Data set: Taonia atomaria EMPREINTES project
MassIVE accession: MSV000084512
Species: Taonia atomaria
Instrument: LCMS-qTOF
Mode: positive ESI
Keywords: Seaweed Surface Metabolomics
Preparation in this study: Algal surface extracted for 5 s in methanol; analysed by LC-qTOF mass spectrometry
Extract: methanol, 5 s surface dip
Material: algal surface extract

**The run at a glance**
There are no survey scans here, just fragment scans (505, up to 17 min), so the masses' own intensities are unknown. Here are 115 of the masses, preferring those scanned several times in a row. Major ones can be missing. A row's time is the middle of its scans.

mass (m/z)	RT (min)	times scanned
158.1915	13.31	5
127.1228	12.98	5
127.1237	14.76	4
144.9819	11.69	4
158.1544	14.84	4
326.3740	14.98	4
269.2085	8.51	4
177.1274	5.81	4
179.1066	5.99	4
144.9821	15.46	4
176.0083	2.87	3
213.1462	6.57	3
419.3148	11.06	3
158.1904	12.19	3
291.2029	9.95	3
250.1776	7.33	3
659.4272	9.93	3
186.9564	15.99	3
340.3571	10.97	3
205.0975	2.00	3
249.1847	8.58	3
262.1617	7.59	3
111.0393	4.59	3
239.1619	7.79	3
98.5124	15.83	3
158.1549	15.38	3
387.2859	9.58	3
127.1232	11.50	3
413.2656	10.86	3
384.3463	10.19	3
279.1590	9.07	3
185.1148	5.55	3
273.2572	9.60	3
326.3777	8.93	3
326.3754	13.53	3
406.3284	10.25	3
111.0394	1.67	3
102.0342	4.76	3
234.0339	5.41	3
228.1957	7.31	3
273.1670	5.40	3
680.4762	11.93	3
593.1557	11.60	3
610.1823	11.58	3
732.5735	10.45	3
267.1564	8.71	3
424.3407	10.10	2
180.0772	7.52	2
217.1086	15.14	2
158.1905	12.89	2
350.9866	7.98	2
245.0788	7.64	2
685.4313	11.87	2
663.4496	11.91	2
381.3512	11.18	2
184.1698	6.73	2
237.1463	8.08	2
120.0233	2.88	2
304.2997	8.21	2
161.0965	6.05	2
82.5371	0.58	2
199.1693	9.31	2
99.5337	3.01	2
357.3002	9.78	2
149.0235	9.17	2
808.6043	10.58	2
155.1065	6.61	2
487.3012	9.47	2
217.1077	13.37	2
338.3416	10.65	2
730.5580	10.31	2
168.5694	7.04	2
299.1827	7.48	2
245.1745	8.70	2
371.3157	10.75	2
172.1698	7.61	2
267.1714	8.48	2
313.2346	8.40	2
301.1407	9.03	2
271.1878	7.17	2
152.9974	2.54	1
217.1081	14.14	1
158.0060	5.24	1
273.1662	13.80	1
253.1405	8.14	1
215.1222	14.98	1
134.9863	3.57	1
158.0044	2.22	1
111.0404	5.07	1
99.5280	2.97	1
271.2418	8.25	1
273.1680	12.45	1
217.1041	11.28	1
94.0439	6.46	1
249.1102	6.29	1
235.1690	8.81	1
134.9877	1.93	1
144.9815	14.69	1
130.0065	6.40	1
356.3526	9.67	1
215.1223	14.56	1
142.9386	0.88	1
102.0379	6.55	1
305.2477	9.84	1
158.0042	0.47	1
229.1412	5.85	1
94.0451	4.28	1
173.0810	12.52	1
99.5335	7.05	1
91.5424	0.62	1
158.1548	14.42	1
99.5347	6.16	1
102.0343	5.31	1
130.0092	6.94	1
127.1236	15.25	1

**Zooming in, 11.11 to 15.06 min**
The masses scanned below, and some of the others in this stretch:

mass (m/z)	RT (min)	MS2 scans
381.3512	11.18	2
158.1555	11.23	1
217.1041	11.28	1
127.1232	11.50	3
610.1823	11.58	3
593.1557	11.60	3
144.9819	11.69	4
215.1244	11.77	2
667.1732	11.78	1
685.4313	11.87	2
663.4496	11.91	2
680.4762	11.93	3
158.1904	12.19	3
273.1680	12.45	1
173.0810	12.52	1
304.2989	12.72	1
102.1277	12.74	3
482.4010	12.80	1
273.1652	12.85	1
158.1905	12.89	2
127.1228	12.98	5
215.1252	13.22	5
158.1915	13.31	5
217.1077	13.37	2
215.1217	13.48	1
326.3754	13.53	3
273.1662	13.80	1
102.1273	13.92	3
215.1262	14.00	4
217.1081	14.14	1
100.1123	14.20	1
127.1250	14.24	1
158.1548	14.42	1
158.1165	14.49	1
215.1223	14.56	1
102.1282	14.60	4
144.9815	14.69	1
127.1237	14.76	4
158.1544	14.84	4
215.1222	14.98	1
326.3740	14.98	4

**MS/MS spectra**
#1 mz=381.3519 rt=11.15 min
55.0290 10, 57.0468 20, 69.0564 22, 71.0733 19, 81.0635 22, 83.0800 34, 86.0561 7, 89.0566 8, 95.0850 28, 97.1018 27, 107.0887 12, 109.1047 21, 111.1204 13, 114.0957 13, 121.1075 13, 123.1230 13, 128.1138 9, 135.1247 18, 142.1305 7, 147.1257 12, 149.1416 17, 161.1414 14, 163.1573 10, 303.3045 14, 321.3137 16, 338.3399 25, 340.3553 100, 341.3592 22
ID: By mass alone: 97.1018 C7H13+, 55.0290 C2H3N2+.

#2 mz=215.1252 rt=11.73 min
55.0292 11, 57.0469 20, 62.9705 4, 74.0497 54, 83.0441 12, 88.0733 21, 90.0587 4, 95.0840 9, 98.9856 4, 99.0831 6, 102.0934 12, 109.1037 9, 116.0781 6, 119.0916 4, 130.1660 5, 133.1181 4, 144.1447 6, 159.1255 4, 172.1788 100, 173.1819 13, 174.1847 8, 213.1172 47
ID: By mass alone: 55.0292 C2H3N2+.

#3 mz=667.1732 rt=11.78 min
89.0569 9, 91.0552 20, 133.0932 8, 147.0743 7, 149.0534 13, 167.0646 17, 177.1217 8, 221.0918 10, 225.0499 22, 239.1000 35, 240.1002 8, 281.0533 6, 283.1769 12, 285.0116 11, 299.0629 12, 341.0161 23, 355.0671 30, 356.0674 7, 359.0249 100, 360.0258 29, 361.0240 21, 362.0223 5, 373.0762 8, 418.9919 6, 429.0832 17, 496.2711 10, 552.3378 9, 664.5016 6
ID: Reads as siloxane background ion. This scan alone may not settle the call. Estimated probability 0.93.

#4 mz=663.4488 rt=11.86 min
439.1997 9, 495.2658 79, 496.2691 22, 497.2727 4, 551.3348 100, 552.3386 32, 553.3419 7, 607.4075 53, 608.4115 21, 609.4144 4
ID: Likely Tris(2,4-di-tert-butylphenyl)phosphate, CC(C)(C)c1ccc(OP(=O)(Oc2ccc(C(C)(C)C)cc2C(C)(C)C)Oc2ccc(C(C)(C)C)cc2C(C)(C)C)c(C(C)(C)C)c1 (C42H63O4P, [M+H]+).

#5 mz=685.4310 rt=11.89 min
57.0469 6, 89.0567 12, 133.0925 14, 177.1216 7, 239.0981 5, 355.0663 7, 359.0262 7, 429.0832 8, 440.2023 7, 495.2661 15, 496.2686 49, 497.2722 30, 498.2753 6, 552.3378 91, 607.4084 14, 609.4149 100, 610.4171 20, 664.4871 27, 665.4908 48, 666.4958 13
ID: Appears at about the same time as scan 4, and the two masses fit one molecule, C42H63O4P, as [M+H]+ there and [M+Na]+ here. The ion is then C42H63NaO4P+.

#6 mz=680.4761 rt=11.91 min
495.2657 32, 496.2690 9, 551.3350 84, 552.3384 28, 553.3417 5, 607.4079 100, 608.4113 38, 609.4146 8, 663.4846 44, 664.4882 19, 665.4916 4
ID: Comes out with scan 4, and together they fit one molecule, C42H63O4P, as [M+H]+ there and [M+NH4]+ here. So this ion is probably C42H67NO4P+.

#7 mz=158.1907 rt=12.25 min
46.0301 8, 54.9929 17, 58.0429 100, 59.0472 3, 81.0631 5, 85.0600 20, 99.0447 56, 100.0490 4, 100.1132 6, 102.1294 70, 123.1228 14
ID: Neutral losses: C4H8 to 102.1294. By mass alone: 100.1132 C6H14N+.

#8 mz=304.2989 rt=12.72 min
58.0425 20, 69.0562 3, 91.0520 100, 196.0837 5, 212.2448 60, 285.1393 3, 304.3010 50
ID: The ion is C21H38N+. This scan alone may not settle the call. Some main peaks are unassigned, so the spectrum may be mixed.

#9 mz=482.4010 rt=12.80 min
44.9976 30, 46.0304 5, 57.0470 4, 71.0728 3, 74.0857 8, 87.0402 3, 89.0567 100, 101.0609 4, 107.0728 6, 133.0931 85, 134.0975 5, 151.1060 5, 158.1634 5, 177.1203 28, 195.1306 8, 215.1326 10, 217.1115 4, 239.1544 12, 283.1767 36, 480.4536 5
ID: Best ion formula, uncertain: C25H56NO7+. This scan alone may not settle the call.

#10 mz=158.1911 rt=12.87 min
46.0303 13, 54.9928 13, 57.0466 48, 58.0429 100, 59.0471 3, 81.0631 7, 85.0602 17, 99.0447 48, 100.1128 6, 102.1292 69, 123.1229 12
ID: Neutral losses: C4H8 to 102.1292. By mass alone: 100.1128 C6H14N+.

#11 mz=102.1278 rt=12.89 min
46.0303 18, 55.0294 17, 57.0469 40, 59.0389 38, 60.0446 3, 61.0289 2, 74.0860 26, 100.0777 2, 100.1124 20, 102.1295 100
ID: By mass alone: 100.1124 C6H14N+.

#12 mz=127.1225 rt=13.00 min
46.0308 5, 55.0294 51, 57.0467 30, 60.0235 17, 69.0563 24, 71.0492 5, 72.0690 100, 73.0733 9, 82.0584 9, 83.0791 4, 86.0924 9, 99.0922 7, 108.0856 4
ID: Likely formula C7H14N2 ([M+H]+, ion C7H15N2+). Estimated probability 0.75.
Assigned peaks: 55.0294 C2H3N2+ loss of C5H12 | 99.0922 C5H11N2+ loss of C2H4

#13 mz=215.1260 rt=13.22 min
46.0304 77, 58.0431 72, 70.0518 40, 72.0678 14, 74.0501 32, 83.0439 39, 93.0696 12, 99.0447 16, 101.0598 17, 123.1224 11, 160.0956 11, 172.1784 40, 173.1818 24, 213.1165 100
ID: By mass alone: 93.0696 C7H9+.

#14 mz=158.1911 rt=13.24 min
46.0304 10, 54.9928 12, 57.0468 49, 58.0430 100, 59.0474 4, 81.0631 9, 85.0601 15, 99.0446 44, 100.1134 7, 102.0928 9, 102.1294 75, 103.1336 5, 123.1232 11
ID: Neutral losses: C4H8 to 102.1294. By mass alone: 100.1134 C6H14N+.

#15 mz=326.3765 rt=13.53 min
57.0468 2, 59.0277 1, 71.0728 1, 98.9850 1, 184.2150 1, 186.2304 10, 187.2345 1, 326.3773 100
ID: The ion is C22H48N+. This scan alone may not settle the call.

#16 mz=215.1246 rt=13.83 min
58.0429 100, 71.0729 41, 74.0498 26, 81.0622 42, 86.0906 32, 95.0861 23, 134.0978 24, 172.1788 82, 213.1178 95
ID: Unknown.

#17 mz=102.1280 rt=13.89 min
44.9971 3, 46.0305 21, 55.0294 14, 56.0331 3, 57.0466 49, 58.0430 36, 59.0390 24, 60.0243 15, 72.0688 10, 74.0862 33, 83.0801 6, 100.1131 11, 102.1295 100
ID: By mass alone: 100.1131 C6H14N+.

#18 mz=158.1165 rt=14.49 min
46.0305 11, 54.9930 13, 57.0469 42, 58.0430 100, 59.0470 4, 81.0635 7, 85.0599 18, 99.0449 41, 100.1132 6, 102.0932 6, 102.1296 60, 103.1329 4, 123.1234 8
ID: The ion is C8H16NO2+. Some main peaks are unassigned, so the spectrum may be mixed.

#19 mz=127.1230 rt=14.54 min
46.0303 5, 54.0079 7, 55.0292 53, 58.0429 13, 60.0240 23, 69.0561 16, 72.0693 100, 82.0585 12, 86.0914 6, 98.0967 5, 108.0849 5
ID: Best ion formula, uncertain: C7H15N2+. Estimated probability 0.67.
Assigned peaks: 55.0292 C2H3N2+ loss of C5H12 | 98.0967 C6H12N+ loss of CH3N

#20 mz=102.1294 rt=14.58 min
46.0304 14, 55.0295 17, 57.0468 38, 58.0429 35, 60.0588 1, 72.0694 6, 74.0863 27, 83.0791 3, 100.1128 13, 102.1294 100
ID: By mass alone: 100.1128 C6H14N+.

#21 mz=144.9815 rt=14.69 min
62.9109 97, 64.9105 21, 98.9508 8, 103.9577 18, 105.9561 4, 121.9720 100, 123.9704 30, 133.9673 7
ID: Reads as inorganic or metal-containing ion. Estimated probability 0.80.

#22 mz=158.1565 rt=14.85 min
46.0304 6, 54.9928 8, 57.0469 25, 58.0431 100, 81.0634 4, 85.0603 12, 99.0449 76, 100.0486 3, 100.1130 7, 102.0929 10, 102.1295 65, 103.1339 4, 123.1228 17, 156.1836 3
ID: By mass alone: 100.1130 C6H14N+.

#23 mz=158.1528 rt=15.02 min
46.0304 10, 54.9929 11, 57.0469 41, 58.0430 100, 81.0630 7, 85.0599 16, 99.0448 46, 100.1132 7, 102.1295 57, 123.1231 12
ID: Best ion formula, uncertain: C9H20NO+. This scan alone may not settle the call. Some main peaks are unassigned, so the spectrum may be mixed.

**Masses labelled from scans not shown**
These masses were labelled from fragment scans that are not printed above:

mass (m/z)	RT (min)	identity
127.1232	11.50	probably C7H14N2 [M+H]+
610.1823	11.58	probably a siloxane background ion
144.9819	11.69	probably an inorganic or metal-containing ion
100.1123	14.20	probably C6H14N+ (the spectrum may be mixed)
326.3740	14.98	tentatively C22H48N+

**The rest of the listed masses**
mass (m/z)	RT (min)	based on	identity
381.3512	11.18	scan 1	unknown
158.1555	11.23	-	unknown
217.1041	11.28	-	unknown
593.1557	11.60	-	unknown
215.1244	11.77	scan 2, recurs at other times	unknown (perhaps background, or a peak's tail)
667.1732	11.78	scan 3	probably a siloxane background ion
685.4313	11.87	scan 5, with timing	probably [M+Na]+ of the molecule that gives 663.4496 (likely Tris(2,4-di-tert-butylphenyl)phosphate), usually a lab contaminant
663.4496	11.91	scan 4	likely Tris(2,4-di-tert-butylphenyl)phosphate, C42H63O4P [M+H]+, usually a lab contaminant
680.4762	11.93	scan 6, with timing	probably [M+NH4]+ of the molecule that gives 663.4496 (likely Tris(2,4-di-tert-butylphenyl)phosphate), usually a lab contaminant
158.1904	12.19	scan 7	unknown
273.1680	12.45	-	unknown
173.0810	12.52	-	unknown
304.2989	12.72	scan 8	probably C21H38N+ (the spectrum may be mixed)
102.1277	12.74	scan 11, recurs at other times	unknown (perhaps background, or a peak's tail)
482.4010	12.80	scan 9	tentatively C25H56NO7+
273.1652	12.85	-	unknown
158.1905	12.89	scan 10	unknown
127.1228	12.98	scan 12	probably C7H14N2 [M+H]+
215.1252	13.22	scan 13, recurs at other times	unknown (perhaps background, or a peak's tail)
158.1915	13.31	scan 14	unknown
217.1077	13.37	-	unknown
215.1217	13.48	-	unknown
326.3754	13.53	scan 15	probably C22H48N+
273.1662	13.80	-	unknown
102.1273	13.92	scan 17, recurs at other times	unknown (perhaps background, or a peak's tail)
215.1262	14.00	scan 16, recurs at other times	unknown (perhaps background, or a peak's tail)
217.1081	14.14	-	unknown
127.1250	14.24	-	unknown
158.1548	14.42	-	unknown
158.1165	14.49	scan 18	probably C8H16NO2+ (the spectrum may be mixed)
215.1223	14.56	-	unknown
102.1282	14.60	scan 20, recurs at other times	unknown (perhaps background, or a peak's tail)
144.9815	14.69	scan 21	probably an inorganic or metal-containing ion
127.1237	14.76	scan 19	tentatively C7H15N2+
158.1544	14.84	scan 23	tentatively C9H20NO+ (the spectrum may be mixed)
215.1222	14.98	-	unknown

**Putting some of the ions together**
- At 11.91 min, 3 masses probably come from one molecule, likely Tris(2,4-di-tert-butylphenyl)phosphate (C42H63O4P), usually a lab contaminant: 663.4496 [M+H]+, 685.4313 [M+Na]+ and 680.4762 [M+NH4]+.